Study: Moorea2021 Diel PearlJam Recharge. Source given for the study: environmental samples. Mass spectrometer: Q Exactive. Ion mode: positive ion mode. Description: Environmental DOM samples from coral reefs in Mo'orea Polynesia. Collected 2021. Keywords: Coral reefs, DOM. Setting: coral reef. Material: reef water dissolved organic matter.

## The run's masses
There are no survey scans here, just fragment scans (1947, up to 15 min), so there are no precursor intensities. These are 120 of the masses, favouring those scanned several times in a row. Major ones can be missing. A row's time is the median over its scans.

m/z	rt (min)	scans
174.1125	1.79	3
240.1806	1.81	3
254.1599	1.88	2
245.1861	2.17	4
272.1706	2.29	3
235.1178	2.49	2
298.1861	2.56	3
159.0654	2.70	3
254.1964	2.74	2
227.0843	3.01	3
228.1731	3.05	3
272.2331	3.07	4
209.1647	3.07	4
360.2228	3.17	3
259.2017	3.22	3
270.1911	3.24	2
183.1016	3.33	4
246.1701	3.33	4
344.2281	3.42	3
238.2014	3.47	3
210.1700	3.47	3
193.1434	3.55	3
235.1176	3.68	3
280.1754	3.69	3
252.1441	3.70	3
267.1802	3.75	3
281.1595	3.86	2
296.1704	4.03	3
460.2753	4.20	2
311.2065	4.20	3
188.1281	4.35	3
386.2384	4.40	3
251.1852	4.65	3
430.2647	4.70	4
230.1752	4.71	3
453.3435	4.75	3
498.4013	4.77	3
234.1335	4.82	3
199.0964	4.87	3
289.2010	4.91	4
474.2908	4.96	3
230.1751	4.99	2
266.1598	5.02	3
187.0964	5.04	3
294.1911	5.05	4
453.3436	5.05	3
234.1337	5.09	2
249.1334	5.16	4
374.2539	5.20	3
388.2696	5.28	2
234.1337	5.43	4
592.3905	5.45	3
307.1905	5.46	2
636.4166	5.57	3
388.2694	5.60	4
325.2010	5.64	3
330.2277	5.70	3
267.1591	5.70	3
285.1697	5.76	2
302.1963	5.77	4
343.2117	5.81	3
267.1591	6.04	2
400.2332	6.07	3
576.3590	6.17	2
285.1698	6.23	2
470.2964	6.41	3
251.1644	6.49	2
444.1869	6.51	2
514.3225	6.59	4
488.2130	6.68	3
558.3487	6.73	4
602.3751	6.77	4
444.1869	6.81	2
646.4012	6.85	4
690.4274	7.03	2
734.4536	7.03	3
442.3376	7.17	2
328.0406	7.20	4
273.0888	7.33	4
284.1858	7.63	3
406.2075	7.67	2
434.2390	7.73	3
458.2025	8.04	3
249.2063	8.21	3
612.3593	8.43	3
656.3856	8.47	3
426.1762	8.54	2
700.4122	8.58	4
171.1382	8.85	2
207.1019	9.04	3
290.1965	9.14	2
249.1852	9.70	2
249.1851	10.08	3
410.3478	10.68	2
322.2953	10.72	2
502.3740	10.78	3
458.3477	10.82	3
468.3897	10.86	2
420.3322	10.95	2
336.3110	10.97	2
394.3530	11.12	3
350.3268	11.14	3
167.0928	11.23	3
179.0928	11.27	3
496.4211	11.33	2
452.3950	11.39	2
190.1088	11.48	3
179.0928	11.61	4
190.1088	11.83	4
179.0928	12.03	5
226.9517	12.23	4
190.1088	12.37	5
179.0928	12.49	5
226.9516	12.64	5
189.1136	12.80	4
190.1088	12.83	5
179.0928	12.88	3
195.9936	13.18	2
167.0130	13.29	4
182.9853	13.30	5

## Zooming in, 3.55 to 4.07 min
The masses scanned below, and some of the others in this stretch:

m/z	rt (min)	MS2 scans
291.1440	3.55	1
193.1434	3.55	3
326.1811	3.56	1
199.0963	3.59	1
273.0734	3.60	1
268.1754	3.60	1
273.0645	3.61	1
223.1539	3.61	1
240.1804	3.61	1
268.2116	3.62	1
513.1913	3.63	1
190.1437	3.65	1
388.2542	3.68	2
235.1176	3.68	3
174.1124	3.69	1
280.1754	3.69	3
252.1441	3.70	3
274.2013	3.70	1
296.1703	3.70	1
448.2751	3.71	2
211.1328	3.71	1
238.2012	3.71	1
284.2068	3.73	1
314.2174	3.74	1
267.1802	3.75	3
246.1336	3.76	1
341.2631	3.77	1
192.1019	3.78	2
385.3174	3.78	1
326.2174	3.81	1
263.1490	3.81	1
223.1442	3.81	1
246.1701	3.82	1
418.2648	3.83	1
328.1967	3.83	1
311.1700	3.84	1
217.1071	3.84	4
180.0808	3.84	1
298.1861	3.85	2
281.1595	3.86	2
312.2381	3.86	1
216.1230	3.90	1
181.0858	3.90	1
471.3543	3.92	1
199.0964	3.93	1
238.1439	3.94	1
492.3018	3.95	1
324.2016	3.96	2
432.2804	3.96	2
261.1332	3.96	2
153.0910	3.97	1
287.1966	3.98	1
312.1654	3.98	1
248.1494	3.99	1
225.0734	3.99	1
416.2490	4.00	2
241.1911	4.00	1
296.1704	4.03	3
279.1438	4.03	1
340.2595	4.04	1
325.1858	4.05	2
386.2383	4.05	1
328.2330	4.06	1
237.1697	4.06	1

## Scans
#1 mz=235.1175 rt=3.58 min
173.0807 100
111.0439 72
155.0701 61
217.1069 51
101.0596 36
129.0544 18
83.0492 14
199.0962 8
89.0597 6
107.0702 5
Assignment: Assigned product ions: 173.0807 C8H13O4+, 155.0701 C8H11O3+, 111.0439 C6H7O2+. [M+H]+ of C10H18O6; best candidate, uncertain: 6-[2-(2-hydroxyethoxy)ethoxy]-6-oxohexanoic acid, O=C(O)CCCCC(=O)OCCOCCO.
Candidates for C10H18O6 [M+H]+, with the chance of each:
- 6-[2-(2-hydroxyethoxy)ethoxy]-6-oxohexanoic acid, O=C(O)CCCCC(=O)OCCOCCO (53%)
- bis(2-hydroxyethyl) hexanedioate, O=C(CCCCC(=O)OCCO)OCCO (18%)
- other (29%)

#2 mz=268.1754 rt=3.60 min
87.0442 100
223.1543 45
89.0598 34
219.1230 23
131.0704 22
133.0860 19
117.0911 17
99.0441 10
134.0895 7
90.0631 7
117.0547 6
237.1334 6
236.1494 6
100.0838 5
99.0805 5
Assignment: Peaks explained: 223.1543 C10H23O5+, 87.0442 C4H7O2+. Likely formula C11H22O6 ([M+NH4]+, ion C11H26NO6+).

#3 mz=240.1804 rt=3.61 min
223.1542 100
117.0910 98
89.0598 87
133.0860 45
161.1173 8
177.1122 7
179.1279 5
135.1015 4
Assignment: Assigned product ions: 223.1542 C10H23O5+, 117.0910 C6H13O2+, 89.0598 C4H9O2+. [M+NH4]+ of C10H22O5; best candidate, uncertain: 3,6,9,12-Tetraoxatetradecan-1-ol, CCOCCOCCOCCOCCO.
Candidates for C10H22O5 [M+NH4]+, with the chance of each:
- 3,6,9,12-Tetraoxatetradecan-1-ol, CCOCCOCCOCCOCCO (69%)
- other (31%)

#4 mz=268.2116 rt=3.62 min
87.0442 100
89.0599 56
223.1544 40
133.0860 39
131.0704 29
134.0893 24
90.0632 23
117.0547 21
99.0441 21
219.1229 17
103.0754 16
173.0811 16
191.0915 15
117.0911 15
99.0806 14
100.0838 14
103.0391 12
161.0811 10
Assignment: Assigned ions: 89.0599 C4H9O2+, 87.0442 C4H7O2+. Likely formula C12H26O5 ([M+NH4]+, ion C12H30NO5+).

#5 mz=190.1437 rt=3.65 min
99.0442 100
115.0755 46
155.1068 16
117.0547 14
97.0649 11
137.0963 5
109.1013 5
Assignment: Peaks explained: 155.1068 C9H15O2+, 115.0755 C6H11O2+, 99.0442 C5H7O2+. Composition C9H20NO3+; not identified further.

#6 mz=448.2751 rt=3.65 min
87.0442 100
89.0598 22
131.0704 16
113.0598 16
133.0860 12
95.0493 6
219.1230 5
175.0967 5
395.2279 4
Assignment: Fragment formulas: 131.0704 C6H11O3+, 113.0598 C6H9O2+, 89.0598 C4H9O2+, 87.0442 C4H7O2+. Ion formula probably C18H42NO11+.

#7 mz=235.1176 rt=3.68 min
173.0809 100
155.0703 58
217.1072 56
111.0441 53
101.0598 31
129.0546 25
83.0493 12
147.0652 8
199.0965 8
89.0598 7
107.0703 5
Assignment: Fragment formulas: 173.0809 C8H13O4+, 155.0703 C8H11O3+. [M+H]+ of C10H18O6; best candidate, uncertain: 6-[2-(2-hydroxyethoxy)ethoxy]-6-oxohexanoic acid, O=C(O)CCCCC(=O)OCCOCCO. Likely class: Hydroxy acids and derivatives.
Candidates for C10H18O6 [M+H]+, with the chance of each:
- 6-[2-(2-hydroxyethoxy)ethoxy]-6-oxohexanoic acid, O=C(O)CCCCC(=O)OCCOCCO (53%)
- bis(2-hydroxyethyl) hexanedioate, O=C(CCCCC(=O)OCCO)OCCO (18%)
- other (29%)

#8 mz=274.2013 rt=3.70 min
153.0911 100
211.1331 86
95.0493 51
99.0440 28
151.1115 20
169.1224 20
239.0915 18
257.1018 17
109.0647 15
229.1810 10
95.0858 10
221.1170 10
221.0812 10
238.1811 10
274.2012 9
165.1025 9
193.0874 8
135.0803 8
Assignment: Composition C14H28NO4+; not identified further. This scan alone may not settle the call.

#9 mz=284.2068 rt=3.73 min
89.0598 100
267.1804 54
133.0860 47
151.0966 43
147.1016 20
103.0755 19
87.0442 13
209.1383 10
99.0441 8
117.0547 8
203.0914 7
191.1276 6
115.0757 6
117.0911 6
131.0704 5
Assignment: Fragments: 267.1804 C12H27O6+, 151.0966 C6H15O4+, 133.0860 C6H13O3+, 89.0598 C4H9O2+. Likely formula C12H26O6 ([M+NH4]+, ion C12H30NO6+). Likely class: Organooxygen compounds.
Candidates for C12H26O6 [M+NH4]+, with the chance of each:
- CC(CO)OCC(C)OCCOCCOCCO (in silico) (5%)
- CC(O)COC(C)COCCOCCOCCO (in silico) (5%)
- COCCOCCOCCOCCOC(C)CO (3%)
- other (87%)

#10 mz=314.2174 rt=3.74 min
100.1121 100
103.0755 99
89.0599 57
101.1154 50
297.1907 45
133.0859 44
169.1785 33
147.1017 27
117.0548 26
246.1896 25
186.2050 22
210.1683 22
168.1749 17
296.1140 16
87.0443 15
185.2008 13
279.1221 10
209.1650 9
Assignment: Peaks explained: 103.0755 C5H11O2+, 89.0599 C4H9O2+. Composition C13H32NO7+; not identified further.

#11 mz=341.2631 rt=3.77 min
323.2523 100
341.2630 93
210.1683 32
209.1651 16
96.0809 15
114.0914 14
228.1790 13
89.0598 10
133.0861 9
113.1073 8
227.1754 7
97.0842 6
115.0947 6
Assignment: Ion formula probably C18H34N3O3+. What was isolated is the M+1 isotope of that ion.

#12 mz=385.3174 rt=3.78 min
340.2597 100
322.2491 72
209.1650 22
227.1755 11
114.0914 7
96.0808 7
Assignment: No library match. Tentative formulas, best first: C20H41N4O3+ 0.74. The first would be C20H40N4O3 as [M+H]+. Under C20H41N4O3+: peaks explained: 340.2597 C18H34N3O3+, 322.2491 C18H32N3O2+. Losses from the precursor: C2H7N to 340.2597.

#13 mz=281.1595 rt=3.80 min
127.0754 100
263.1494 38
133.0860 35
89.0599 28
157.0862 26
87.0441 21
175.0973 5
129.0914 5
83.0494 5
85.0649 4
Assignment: Assigned product ions: 263.1494 C12H23O6+, 127.0754 C7H11O2+. Composition C12H25O7+; not identified further.

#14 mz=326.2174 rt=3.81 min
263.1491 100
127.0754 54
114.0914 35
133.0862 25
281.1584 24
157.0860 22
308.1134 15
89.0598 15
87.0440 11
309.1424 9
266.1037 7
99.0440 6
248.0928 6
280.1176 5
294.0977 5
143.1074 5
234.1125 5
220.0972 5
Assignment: Assigned product ions: 263.1491 C12H23O6+, 127.0754 C7H11O2+, 114.0914 C6H12NO+. Ion formula probably C14H32NO7+.

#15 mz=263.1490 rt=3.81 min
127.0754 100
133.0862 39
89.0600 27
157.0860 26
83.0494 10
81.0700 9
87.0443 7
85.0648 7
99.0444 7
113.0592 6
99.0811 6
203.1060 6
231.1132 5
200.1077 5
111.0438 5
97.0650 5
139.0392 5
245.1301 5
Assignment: Assigned product ions: 133.0862 C6H13O3+, 127.0754 C7H11O2+. Composition C12H23O6+; not identified further.

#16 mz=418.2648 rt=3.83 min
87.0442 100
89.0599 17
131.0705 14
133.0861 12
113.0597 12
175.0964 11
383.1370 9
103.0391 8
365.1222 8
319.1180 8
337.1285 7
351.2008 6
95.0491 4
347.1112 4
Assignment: Fragment formulas: 89.0599 C4H9O2+, 87.0442 C4H7O2+. Tentatively COC(O)COCCOCCOCCOCCOCCOCCOCCO or a related isomer (C17H36O10, [M+NH4]+).
Candidates for C17H36O10 [M+NH4]+, with the chance of each:
- COC(O)COCCOCCOCCOCCOCCOCCOCCO (27%)
- other (73%)

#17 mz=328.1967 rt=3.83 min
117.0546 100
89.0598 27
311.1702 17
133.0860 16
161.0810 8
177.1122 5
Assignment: Assigned product ions: 117.0546 C5H9O3+, 89.0598 C4H9O2+. [M+NH4]+ of C13H26O8, probably COC(=O)COCCOCCOCCOCCOCCO. Likely class: Carboxylic acids and derivatives.
Candidates for C13H26O8 [M+NH4]+, with the chance of each:
- COC(=O)COCCOCCOCCOCCOCCO (73%)
- other (27%)

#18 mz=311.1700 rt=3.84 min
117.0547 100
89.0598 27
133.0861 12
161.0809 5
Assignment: Appears at about the same time as scan 17, and together they fit one molecule, C13H26O8, as [M+NH4]+ there and [M+H]+ here. So this ion is probably C13H27O8+.

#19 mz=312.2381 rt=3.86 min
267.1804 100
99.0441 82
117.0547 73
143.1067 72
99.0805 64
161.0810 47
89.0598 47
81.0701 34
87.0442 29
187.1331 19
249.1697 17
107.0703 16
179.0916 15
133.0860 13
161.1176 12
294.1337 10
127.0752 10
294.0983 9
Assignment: Assigned product ions: 267.1804 C12H27O6+, 143.1067 C8H15O2+, 117.0547 C5H9O3+, 99.0441 C5H7O2+. Likely formula C14H30O6 ([M+NH4]+, ion C14H34NO6+). Likely class: Organooxygen compounds.

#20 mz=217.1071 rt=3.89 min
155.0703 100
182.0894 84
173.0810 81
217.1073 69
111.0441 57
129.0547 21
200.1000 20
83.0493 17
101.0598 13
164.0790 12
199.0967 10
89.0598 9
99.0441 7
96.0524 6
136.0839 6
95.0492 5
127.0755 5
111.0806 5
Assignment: Likely formula C10H16O5 ([M+H]+, ion C10H17O5+). This scan alone may not settle the call.
Candidates, with the chance of each:
- Lactone G (AA-DEG), O=C1CCCCC(=O)OCCOCCO1 as [M+H]+ (11%)
- bis(2-hydroxyethyl) hexanedioate, O=C(CCCCC(=O)OCCO)OCCO as [M+H-H2O]+ (3%)
- other (86%)

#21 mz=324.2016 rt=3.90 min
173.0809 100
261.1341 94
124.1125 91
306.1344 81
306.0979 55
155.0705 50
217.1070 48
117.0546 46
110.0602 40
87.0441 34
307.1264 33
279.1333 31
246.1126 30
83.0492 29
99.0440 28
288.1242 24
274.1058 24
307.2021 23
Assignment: Composition C14H30NO7+; not identified further. This scan alone may not settle the call.

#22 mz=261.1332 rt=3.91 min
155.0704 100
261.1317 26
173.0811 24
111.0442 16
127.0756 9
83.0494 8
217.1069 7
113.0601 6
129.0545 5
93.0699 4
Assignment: Probably not a sample metabolite as such: magnesium adduct ion, MgC12H19N3O2+.

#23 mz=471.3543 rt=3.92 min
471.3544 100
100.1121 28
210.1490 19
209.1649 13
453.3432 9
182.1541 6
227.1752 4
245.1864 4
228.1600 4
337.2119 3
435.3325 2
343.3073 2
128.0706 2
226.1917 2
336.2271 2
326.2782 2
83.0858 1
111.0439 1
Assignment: Fragments: 453.3432 C24H45N4O4+, 227.1752 C12H23N2O2+, 210.1490 C12H20NO2+, 209.1649 C12H21N2O+, 182.1541 C11H20NO+, 100.1121 C6H14N+. Tentatively NCCCCCCNC(=O)CCCCC(=O)NCCCCCCNC(=O)CCCCC(=O)O or a related isomer (C24H46N4O5, [M+H]+).
Candidates for C24H46N4O5 [M+H]+, with the chance of each:
- NCCCCCCNC(=O)CCCCC(=O)NCCCCCCNC(=O)CCCCC(=O)O (40%)
- other (60%)

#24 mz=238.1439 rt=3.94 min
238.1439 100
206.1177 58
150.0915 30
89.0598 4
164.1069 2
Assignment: Assigned ions: 206.1177 C12H16NO2+, 164.1069 C10H14NO+, 150.0915 C9H12NO+. Composition C13H20NO3+; not identified further.

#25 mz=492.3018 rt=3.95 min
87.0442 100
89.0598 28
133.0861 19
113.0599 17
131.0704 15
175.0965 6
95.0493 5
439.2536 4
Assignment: Fragment formulas: 133.0861 C6H13O3+, 113.0599 C6H9O2+, 89.0598 C4H9O2+, 87.0442 C4H7O2+. Tentatively OCCOCCOCCOCCOCCOOCCOCCOCCOCCOCCO or a related isomer (C20H42O12, [M+NH4]+). Likely class: Organooxygen compounds.
Candidates for C20H42O12 [M+NH4]+, with the chance of each:
- OCCOCCOCCOCCOCCOOCCOCCOCCOCCOCCO (20%)
- other (80%)

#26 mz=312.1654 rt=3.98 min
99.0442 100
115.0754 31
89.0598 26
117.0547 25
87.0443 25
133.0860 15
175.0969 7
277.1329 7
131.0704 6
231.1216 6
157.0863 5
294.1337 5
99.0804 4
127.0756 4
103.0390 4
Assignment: Assigned ions: 115.0754 C6H11O2+, 99.0442 C5H7O2+. Likely formula C12H22O8 ([M+NH4]+, ion C12H26NO8+).
Candidates for C12H22O8 [M+NH4]+, with the chance of each:
- O=C(O)CCOCCOCCOCCOCCC(=O)O (27%)
- other (73%)

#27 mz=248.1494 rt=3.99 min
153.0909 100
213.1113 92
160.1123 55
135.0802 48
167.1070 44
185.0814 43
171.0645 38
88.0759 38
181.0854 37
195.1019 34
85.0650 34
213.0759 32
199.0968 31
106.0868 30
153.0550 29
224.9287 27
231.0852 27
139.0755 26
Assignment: Ion formula probably C11H22NO5+.

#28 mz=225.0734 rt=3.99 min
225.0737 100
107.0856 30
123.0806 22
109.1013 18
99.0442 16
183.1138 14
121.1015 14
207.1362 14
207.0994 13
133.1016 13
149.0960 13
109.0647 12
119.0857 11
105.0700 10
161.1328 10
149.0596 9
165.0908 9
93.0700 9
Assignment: Likely formula C9H14O5 ([M+Na]+, ion C9H14NaO5+). Another ion of the same compound would help confirm this.

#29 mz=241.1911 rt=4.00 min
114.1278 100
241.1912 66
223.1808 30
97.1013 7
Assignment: Assigned ions: 223.1808 C13H23N2O+, 114.1278 C7H16N+. Composition C13H25N2O2+; not identified further.

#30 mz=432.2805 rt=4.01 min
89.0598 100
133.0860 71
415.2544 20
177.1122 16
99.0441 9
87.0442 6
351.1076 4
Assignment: Assigned ions: 415.2544 C18H39O10+, 177.1122 C8H17O4+, 133.0860 C6H13O3+, 89.0598 C4H9O2+. [M+NH4]+ of C18H38O10, probably Nonaethylene glycol, OCCOCCOCCOCCOCCOCCOCCOCCOCCO.
Candidates for C18H38O10 [M+NH4]+, with the chance of each:
- Nonaethylene glycol, OCCOCCOCCOCCOCCOCCOCCOCCOCCO (85%)
- other (15%)

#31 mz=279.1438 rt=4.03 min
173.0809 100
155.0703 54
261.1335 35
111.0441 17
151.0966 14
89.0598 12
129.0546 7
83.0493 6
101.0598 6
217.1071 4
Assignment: Assigned product ions: 261.1335 C12H21O6+, 173.0809 C8H13O4+. Tentatively O=C(CCCCC(=O)OCCOCCO)OCCO or a related isomer (C12H22O7, [M+H]+). Likely class: Fatty Acyls.
Candidates for C12H22O7 [M+H]+, with the chance of each:
- O=C(CCCCC(=O)OCCOCCO)OCCO (27%)
- 6-[2-[2-(2-hydroxyethoxy)ethoxy]ethoxy]-6-oxohexanoic acid, O=C(O)CCCCC(=O)OCCOCCOCCO (3%)
- other (70%)

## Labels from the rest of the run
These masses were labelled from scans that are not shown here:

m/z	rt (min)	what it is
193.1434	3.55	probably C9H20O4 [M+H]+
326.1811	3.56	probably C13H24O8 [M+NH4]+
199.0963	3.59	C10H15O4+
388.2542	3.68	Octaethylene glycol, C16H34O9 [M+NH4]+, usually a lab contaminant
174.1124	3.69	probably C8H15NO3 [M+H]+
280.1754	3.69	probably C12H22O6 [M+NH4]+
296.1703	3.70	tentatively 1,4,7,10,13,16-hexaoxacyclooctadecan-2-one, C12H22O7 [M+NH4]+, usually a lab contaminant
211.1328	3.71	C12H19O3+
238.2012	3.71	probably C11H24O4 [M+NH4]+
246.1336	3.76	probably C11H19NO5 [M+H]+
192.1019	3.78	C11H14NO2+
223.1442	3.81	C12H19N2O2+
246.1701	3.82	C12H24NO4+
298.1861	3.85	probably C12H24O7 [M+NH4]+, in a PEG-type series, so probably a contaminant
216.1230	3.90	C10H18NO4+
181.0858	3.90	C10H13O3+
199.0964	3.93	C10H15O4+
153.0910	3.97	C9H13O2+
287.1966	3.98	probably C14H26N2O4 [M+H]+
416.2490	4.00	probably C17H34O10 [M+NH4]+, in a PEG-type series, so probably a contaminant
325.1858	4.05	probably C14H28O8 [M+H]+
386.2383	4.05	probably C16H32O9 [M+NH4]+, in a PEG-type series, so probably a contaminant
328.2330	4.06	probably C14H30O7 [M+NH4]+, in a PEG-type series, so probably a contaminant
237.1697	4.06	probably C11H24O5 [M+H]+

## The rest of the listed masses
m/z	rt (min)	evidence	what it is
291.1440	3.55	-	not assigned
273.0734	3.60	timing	probably [M+K]+ of the molecule that gives 235.1176 (C10H18O6), usually a lab contaminant
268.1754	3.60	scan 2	probably C11H22O6 [M+NH4]+
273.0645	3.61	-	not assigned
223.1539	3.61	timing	probably [M+H]+ of the molecule that gives 240.1804 (tentatively 3,6,9,12-Tetraoxatetradecan-1-ol), usually a lab contaminant
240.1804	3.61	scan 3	tentatively 3,6,9,12-Tetraoxatetradecan-1-ol, C10H22O5 [M+NH4]+, usually a lab contaminant
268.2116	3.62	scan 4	probably C12H26O5 [M+NH4]+
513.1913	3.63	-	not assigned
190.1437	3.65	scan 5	C9H20NO3+
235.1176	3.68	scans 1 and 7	tentatively 6-[2-(2-hydroxyethoxy)ethoxy]-6-oxohexanoic acid, C10H18O6 [M+H]+, usually a lab contaminant
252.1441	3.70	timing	probably [M+NH4]+ of the molecule that gives 235.1176 (C10H18O6), usually a lab contaminant
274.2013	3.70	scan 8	probably C14H28NO4+
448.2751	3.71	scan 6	tentatively C18H42NO11+, in a PEG-type series, so probably a contaminant
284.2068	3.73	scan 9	probably C12H26O6 [M+NH4]+, in a PEG-type series, so probably a contaminant
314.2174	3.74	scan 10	C13H32NO7+
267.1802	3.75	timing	probably [M+H]+ of the molecule that gives 284.2068 (C12H26O6), in a PEG-type series, so probably a contaminant
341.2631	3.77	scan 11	perhaps an isotope peak of C18H34N3O3+
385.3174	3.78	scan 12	not assigned
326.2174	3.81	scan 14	tentatively C14H32NO7+
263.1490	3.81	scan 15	C12H23O6+
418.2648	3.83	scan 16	tentatively COC(O)COCCOCCOCCOCCOCCOCCOCCO or an isomer, C17H36O10 [M+NH4]+, usually a lab contaminant
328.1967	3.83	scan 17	likely COC(=O)COCCOCCOCCOCCOCCO, C13H26O8 [M+NH4]+, usually a lab contaminant
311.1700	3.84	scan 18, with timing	probably [M+H]+ of the molecule that gives 328.1967 (likely COC(=O)COCCOCCOCCOCCOCCO), usually a lab contaminant
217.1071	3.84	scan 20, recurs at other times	probably C10H16O5 [M+H]+ (perhaps background, or a peak's tail)
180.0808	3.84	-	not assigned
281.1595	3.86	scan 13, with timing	probably [M+H]+ of the molecule that gives 298.1861 (C12H24O7), in a PEG-type series, so probably a contaminant
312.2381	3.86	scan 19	probably C14H30O6 [M+NH4]+
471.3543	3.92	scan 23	tentatively NCCCCCCNC(=O)CCCCC(=O)NCCCCCCNC(=O)CCCCC(=O)O or an isomer, C24H46N4O5 [M+H]+, usually a lab contaminant
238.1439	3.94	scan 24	C13H20NO3+
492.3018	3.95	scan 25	tentatively OCCOCCOCCOCCOCCOOCCOCCOCCOCCOCCO or an isomer, C20H42O12 [M+NH4]+, usually a lab contaminant
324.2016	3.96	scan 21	probably C14H30NO7+
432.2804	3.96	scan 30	likely Nonaethylene glycol, C18H38O10 [M+NH4]+, usually a lab contaminant
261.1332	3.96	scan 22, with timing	probably [M+H-H2O]+ of the molecule that gives 279.1438 (tentatively O=C(CCCCC(=O)OCCOCCO)OCCO or an isomer), usually a lab contaminant
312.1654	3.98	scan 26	probably C12H22O8 [M+NH4]+
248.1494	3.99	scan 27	tentatively C11H22NO5+
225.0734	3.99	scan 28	probably C9H14O5 [M+Na]+
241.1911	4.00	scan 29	C13H25N2O2+
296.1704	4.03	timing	probably [M+NH4]+ of the molecule that gives 279.1438 (tentatively O=C(CCCCC(=O)OCCOCCO)OCCO or an isomer), usually a lab contaminant
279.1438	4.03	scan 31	tentatively O=C(CCCCC(=O)OCCOCCO)OCCO or an isomer, C12H22O7 [M+H]+, usually a lab contaminant
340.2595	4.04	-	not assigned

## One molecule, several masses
- At 3.61 min, 2 masses probably come from one molecule, tentatively 3,6,9,12-Tetraoxatetradecan-1-ol (C10H22O5), usually a lab contaminant: 240.1804 [M+NH4]+ and 223.1539 [M+H]+.
- At 3.68 min, 3 masses probably come from one molecule, tentatively 6-[2-(2-hydroxyethoxy)ethoxy]-6-oxohexanoic acid (C10H18O6), usually a lab contaminant: 235.1176 [M+H]+, 252.1441 [M+NH4]+ and 273.0734 [M+K]+.
- At 3.73 min, 2 masses probably come from one molecule, C12H26O6, in a PEG-type series, so probably a contaminant: 284.2068 [M+NH4]+ and 267.1802 [M+H]+.
- At 3.83 min, 2 masses probably come from one molecule, likely COC(=O)COCCOCCOCCOCCOCCO (C13H26O8), usually a lab contaminant: 328.1967 [M+NH4]+ and 311.1700 [M+H]+.
- At 3.85 min, 2 masses probably come from one molecule, C12H24O7, in a PEG-type series, so probably a contaminant: 298.1861 [M+NH4]+ and 281.1595 [M+H]+.
- At 4.03 min, 3 masses probably come from one molecule, tentatively O=C(CCCCC(=O)OCCOCCO)OCCO or an isomer (C12H22O7), usually a lab contaminant: 279.1438 [M+H]+, 296.1704 [M+NH4]+ and 261.1332 [M+H-H2O]+.